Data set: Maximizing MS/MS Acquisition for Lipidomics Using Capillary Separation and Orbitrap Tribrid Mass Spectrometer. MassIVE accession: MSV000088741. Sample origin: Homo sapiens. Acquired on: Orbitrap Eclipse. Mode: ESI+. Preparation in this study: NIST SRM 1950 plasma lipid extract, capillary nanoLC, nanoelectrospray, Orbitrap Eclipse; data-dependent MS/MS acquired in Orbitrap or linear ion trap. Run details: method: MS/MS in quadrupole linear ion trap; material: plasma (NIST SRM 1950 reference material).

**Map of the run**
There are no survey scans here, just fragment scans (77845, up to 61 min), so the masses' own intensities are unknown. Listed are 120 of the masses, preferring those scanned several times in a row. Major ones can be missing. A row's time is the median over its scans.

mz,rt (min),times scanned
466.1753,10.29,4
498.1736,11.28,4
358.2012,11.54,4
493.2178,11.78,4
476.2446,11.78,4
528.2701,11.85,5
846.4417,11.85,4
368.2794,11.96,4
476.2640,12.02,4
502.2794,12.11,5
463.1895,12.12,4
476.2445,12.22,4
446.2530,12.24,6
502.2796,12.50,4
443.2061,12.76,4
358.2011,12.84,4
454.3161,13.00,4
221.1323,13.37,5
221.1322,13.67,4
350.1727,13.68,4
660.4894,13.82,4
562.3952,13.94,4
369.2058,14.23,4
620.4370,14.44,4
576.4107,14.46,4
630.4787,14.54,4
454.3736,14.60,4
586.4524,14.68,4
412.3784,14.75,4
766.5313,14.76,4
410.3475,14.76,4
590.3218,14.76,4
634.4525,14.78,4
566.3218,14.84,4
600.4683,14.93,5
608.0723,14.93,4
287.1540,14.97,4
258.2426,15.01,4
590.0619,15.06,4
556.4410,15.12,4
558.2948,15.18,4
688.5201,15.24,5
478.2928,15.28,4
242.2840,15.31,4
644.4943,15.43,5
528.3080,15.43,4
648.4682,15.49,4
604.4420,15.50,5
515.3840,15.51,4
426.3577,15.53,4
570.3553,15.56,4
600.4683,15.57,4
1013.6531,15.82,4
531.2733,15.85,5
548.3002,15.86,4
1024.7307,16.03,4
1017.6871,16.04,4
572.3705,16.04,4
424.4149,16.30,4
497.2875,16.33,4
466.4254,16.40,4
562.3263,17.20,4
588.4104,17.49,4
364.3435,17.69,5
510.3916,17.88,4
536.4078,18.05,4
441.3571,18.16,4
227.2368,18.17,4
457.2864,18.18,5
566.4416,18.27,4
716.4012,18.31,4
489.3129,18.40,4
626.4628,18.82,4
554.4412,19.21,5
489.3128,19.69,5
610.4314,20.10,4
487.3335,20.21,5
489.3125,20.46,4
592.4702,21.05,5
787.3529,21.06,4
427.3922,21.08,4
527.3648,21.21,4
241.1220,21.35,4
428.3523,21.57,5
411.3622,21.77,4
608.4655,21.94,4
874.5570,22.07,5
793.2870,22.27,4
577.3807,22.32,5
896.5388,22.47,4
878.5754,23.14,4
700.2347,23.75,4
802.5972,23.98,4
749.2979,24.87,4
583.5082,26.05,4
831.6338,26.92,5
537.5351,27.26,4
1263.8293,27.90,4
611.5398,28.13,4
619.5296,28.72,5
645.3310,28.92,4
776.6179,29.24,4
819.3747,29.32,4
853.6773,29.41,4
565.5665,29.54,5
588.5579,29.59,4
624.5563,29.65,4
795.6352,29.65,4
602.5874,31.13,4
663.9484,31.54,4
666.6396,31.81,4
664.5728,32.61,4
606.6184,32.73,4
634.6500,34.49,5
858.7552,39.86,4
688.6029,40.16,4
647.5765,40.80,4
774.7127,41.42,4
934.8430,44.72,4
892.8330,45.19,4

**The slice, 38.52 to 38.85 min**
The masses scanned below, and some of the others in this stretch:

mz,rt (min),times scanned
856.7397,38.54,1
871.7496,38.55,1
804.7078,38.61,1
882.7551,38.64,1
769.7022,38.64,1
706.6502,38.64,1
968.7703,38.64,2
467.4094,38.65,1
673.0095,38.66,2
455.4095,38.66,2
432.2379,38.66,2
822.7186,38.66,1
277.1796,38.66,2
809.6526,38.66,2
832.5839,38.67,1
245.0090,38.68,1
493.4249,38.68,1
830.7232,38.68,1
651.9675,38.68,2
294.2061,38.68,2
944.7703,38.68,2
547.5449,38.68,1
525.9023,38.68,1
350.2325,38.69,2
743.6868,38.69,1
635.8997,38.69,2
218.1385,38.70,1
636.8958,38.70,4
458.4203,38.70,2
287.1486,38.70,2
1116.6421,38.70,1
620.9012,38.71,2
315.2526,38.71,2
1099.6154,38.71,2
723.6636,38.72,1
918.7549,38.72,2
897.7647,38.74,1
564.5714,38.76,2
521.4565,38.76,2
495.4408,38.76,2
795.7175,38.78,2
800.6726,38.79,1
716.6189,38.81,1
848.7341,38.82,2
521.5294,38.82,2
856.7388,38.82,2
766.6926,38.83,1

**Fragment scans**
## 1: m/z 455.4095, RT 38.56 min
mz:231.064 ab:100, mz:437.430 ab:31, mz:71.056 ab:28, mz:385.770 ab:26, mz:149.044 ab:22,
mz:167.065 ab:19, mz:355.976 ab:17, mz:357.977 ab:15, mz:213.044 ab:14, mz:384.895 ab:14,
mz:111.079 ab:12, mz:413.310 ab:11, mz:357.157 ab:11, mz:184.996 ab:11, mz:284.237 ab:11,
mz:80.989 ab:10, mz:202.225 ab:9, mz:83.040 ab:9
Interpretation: Best ion formula, uncertain: C28H55O4+. Much of the strong signal is not assigned to this ion.

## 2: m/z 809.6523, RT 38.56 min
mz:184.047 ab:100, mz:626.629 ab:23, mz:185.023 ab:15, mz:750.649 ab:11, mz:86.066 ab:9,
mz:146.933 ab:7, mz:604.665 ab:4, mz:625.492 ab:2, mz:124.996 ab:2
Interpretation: Best ion formula, uncertain: C47H90N2O6P+. This scan alone may not settle the call.

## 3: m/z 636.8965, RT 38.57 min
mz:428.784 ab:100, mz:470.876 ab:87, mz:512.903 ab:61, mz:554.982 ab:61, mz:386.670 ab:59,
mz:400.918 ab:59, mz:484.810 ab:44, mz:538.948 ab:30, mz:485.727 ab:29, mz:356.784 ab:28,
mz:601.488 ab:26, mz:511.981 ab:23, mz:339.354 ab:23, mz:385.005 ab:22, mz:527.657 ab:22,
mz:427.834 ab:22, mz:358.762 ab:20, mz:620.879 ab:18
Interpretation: Reads as inorganic or metal-containing ion.

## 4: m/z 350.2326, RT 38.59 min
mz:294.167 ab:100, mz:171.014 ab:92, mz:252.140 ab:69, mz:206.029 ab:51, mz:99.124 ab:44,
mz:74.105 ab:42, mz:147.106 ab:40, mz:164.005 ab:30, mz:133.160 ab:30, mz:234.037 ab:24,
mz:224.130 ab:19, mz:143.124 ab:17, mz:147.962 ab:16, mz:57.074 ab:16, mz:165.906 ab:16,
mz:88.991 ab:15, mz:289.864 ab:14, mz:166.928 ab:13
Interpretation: Best ion formula, uncertain: C20H32NO4+. Much of the strong signal is not assigned to this ion.

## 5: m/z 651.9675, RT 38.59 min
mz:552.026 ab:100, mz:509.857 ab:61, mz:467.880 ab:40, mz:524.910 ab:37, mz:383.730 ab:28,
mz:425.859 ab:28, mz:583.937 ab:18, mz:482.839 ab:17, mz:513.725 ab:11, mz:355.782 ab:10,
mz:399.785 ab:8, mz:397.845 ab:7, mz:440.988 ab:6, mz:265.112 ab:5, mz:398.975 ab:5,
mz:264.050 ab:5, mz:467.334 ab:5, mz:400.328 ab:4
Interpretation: Reads as inorganic or metal-containing ion.

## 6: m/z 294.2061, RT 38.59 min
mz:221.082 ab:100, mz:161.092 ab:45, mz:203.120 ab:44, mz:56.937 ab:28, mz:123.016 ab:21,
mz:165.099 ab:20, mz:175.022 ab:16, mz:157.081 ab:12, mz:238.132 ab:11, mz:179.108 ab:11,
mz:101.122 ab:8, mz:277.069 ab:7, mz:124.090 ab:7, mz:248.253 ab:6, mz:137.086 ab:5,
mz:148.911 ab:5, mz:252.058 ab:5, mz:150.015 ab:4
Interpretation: Best ion formula, uncertain: C17H28NO3+. Much of the strong signal is not assigned to this ion.

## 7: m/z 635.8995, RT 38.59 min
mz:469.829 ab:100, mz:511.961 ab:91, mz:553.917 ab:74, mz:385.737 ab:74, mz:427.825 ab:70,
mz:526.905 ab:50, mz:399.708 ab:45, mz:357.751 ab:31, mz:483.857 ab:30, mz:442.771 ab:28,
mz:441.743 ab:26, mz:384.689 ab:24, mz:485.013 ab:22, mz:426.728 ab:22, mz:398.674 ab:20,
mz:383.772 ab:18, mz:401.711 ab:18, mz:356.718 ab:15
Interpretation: Reads as inorganic or metal-containing ion.

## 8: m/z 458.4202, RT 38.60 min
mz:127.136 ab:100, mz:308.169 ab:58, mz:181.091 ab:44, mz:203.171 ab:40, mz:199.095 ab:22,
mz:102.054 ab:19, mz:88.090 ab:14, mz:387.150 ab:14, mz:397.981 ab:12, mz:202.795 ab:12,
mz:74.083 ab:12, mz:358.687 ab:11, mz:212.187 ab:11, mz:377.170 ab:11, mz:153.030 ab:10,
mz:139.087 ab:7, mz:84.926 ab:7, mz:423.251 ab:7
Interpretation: Best ion formula, uncertain: C27H56NO4+. Much of the strong signal is not assigned to this ion.

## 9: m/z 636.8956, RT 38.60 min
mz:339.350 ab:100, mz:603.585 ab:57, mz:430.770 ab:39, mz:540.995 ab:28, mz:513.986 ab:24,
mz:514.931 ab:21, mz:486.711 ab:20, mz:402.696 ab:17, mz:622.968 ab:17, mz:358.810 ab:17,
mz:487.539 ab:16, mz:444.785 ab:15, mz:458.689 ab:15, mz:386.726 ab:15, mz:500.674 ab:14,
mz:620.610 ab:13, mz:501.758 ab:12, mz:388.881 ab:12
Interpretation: Reads as inorganic or metal-containing ion.

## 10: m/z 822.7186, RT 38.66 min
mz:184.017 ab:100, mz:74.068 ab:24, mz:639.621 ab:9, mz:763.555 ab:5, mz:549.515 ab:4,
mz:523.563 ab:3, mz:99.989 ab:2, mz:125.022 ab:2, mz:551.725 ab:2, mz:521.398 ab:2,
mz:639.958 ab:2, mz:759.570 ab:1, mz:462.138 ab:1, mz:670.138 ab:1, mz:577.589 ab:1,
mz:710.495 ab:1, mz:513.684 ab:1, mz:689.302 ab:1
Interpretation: Best ion formula, uncertain: C50H96NO7+. Another ion of the same compound would help confirm this.

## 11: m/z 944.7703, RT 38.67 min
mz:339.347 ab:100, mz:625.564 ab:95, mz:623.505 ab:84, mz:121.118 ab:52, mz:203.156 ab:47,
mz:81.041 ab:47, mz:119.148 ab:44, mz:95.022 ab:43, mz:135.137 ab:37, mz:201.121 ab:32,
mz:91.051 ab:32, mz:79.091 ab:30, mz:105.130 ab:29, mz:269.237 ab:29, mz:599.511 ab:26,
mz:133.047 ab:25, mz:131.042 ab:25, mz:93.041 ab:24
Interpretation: The ion is C61H102NO6+.

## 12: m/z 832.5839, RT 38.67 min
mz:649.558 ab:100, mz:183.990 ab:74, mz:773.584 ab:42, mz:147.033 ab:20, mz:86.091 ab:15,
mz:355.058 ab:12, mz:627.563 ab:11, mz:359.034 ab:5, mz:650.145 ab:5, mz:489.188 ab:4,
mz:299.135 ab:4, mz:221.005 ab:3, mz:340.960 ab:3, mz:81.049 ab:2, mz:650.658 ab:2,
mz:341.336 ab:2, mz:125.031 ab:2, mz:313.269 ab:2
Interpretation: Best ion formula, uncertain: C46H84NNaO8P+. This scan alone may not settle the call.

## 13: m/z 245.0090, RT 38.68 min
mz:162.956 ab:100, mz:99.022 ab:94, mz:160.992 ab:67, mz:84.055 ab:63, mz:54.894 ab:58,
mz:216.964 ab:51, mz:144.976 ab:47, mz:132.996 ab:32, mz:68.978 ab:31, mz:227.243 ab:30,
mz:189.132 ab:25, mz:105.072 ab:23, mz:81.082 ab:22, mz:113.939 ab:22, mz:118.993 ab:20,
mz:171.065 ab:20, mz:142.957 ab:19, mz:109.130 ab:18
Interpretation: No formula scored well. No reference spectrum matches.

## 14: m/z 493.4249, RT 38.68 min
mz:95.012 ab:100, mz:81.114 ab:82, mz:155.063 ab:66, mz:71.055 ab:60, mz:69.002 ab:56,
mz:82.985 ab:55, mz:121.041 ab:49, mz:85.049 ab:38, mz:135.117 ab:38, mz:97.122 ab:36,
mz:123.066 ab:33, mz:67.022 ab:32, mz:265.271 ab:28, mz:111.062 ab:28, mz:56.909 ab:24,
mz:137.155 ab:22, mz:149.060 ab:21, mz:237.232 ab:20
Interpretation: No formula scored well. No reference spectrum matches.

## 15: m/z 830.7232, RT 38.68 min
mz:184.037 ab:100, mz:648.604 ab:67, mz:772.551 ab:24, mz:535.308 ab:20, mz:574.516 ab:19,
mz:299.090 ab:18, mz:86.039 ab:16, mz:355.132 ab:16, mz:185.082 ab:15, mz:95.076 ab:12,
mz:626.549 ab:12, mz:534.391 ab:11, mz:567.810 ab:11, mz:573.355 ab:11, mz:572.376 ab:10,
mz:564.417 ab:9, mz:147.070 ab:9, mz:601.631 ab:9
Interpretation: The ion is C52H96NO6+.
Fragment ions: 626.549 C41H72NO3+; 574.516 C37H68NO3+; 534.391 C32H54O6+•; 185.082 C12H11NO+•; 184.037 C8H8O5+•

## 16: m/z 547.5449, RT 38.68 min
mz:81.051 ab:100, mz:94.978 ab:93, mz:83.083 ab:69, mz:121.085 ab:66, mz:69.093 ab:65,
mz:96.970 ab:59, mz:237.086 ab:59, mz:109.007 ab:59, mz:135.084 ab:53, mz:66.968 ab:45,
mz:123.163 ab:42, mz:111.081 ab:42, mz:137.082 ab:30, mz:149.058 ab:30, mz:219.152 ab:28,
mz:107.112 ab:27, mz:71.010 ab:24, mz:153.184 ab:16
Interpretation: No formula scored well. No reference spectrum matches.

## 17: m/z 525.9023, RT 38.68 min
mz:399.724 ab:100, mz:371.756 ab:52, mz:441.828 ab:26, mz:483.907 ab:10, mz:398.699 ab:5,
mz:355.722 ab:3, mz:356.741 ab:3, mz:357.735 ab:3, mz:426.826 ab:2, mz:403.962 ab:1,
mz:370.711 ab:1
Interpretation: Reads as inorganic or metal-containing ion.

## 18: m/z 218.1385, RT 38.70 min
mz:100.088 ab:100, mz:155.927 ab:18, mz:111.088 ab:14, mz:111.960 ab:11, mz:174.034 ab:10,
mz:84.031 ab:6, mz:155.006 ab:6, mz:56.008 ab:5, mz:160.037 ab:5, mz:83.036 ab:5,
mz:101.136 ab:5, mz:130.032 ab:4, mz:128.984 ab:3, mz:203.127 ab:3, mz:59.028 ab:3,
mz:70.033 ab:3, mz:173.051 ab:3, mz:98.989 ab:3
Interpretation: The ion is C10H20NO4+. Class: Carboxylic acids and derivatives.

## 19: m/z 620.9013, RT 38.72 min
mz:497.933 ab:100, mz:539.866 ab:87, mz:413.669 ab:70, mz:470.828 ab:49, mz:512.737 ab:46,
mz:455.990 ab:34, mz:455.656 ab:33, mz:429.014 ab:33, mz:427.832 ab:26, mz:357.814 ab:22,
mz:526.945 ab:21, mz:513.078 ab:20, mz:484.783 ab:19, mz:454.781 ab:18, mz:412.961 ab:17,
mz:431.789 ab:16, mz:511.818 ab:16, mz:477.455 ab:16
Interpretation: Reads as inorganic or metal-containing ion.

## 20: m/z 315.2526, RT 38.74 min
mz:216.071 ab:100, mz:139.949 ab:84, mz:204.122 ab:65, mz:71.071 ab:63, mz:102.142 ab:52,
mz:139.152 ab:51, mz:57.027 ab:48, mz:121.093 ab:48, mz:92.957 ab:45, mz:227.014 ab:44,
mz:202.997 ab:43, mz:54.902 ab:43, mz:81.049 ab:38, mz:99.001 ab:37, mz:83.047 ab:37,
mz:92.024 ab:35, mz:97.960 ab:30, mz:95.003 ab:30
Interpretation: The ion is C18H35O4+. This scan alone may not settle the call. Much of the strong signal is not assigned to this ion.

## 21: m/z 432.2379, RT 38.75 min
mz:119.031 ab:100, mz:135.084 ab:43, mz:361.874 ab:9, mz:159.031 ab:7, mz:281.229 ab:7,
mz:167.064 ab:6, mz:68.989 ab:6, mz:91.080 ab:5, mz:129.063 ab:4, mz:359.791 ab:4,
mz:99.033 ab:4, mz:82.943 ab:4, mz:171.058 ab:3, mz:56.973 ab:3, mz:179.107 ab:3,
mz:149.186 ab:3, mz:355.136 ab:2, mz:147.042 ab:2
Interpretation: Best ion formula, uncertain: C24H34NO6+. This scan alone may not settle the call. Much of the strong signal is not assigned to this ion.

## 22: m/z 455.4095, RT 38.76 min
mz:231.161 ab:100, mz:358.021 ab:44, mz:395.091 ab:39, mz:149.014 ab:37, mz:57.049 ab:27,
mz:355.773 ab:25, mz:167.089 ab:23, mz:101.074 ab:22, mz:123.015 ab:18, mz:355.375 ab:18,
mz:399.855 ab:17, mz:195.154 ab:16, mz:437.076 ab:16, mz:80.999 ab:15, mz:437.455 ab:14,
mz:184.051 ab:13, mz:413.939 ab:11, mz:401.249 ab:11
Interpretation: Best ion formula, uncertain: C28H55O4+. This scan alone may not settle the call.

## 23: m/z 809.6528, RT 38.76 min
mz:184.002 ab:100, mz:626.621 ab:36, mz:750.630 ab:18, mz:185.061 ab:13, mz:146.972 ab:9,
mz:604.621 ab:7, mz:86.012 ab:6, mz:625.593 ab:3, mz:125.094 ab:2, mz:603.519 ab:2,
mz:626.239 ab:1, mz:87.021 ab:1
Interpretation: Probably SM 42:4;O2, C47H89N2O6P, as [M+H]+. This scan alone may not settle the call.
Fragment ions: 626.621 C43H80NO+

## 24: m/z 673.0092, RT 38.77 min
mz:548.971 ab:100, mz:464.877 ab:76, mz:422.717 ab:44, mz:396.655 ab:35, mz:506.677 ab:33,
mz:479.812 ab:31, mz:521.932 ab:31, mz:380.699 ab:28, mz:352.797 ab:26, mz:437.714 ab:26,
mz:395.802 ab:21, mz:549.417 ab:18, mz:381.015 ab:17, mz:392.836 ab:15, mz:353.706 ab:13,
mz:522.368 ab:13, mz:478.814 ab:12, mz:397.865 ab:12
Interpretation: Reads as inorganic or metal-containing ion.

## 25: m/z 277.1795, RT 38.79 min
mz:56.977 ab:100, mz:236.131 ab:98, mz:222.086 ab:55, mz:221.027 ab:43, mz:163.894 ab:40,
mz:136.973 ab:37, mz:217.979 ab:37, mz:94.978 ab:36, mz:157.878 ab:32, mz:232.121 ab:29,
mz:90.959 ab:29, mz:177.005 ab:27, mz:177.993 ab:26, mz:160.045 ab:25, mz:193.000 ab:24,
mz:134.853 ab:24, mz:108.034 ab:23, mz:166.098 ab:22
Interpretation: Mass differences fit C2H7N to 232.121. No formula scored well. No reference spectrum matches.

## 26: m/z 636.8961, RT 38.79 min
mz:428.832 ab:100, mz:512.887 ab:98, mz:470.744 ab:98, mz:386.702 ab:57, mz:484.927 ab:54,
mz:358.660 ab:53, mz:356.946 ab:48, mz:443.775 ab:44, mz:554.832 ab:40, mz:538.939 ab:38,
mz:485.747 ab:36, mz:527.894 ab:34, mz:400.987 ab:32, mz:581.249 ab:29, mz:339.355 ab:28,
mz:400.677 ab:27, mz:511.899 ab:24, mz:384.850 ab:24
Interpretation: Reads as inorganic or metal-containing ion.

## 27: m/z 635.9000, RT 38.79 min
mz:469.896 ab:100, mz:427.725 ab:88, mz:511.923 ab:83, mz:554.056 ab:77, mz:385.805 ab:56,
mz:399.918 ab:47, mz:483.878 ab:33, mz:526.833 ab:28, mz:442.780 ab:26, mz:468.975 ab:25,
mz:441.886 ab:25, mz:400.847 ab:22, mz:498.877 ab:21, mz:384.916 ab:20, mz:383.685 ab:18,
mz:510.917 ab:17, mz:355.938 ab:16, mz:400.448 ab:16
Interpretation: Reads as inorganic or metal-containing ion.

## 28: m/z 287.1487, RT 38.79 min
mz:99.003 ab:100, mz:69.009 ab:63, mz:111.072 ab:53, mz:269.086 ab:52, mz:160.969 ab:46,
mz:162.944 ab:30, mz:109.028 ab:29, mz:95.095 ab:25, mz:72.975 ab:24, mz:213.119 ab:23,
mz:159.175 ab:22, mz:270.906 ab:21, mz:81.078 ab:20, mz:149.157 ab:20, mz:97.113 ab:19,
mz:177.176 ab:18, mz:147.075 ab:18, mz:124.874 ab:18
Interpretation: No formula scored well. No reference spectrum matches.

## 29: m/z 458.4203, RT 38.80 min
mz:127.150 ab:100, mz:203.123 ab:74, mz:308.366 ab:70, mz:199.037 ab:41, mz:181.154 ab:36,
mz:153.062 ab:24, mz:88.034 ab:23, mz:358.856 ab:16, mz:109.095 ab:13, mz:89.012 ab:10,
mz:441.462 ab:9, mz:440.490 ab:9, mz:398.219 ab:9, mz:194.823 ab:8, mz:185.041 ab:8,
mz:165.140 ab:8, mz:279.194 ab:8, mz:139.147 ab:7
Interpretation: Best ion formula, uncertain: C27H56NO4+. Much of the strong signal is not assigned to this ion.

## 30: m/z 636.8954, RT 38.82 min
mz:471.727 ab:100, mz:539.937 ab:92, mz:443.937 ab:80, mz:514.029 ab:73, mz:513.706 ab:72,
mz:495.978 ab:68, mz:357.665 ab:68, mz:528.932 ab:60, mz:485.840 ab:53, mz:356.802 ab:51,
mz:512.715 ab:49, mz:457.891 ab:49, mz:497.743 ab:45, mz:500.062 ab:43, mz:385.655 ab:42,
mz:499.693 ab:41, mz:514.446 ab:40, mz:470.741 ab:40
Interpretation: Reads as inorganic or metal-containing ion.

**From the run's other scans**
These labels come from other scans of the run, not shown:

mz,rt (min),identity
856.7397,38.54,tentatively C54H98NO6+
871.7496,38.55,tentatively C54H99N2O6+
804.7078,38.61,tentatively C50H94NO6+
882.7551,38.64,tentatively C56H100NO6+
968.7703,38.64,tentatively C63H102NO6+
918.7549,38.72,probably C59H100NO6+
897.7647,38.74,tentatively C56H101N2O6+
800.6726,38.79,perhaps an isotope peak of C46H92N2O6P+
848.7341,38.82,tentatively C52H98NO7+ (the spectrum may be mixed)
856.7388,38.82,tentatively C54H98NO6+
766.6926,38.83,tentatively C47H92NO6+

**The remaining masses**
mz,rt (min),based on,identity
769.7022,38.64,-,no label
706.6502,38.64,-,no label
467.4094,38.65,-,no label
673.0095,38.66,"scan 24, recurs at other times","probably an inorganic or metal-containing ion (perhaps background, or a peak's tail)"
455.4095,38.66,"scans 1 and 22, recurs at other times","tentatively C28H55O4+ (the spectrum may be mixed) (perhaps background, or a peak's tail)"
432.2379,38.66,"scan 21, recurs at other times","tentatively C24H34NO6+ (the spectrum may be mixed) (perhaps background, or a peak's tail)"
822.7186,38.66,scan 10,tentatively C50H96NO7+
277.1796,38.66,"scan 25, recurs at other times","no label (perhaps background, or a peak's tail)"
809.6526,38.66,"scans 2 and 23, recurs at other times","likely SM 42:4;O2, C47H89N2O6P [M+H]+ (perhaps background, or a peak's tail)"
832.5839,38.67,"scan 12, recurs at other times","tentatively C46H84NNaO8P+ (perhaps background, or a peak's tail)"
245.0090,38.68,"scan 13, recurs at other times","no label (perhaps background, or a peak's tail)"
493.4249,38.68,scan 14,no label
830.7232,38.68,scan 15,C52H96NO6+
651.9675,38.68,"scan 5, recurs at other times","probably an inorganic or metal-containing ion (perhaps background, or a peak's tail)"
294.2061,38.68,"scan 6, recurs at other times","tentatively C17H28NO3+ (the spectrum may be mixed) (perhaps background, or a peak's tail)"
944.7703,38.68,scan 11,probably C61H102NO6+
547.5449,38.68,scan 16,no label
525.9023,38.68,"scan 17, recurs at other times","probably an inorganic or metal-containing ion (perhaps background, or a peak's tail)"
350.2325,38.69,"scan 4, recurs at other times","tentatively C20H32NO4+ (the spectrum may be mixed) (perhaps background, or a peak's tail)"
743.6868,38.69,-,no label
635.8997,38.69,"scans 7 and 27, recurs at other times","probably an inorganic or metal-containing ion (perhaps background, or a peak's tail)"
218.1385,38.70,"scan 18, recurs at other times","C10H20NO4+ (perhaps background, or a peak's tail)"
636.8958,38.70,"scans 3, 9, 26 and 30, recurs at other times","probably an inorganic or metal-containing ion (perhaps background, or a peak's tail)"
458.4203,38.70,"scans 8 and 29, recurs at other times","tentatively C27H56NO4+ (the spectrum may be mixed) (perhaps background, or a peak's tail)"
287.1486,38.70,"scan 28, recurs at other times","no label (perhaps background, or a peak's tail)"
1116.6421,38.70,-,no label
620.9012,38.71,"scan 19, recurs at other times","probably an inorganic or metal-containing ion (perhaps background, or a peak's tail)"
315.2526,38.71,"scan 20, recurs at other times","probably C18H35O4+ (the spectrum may be mixed) (perhaps background, or a peak's tail)"
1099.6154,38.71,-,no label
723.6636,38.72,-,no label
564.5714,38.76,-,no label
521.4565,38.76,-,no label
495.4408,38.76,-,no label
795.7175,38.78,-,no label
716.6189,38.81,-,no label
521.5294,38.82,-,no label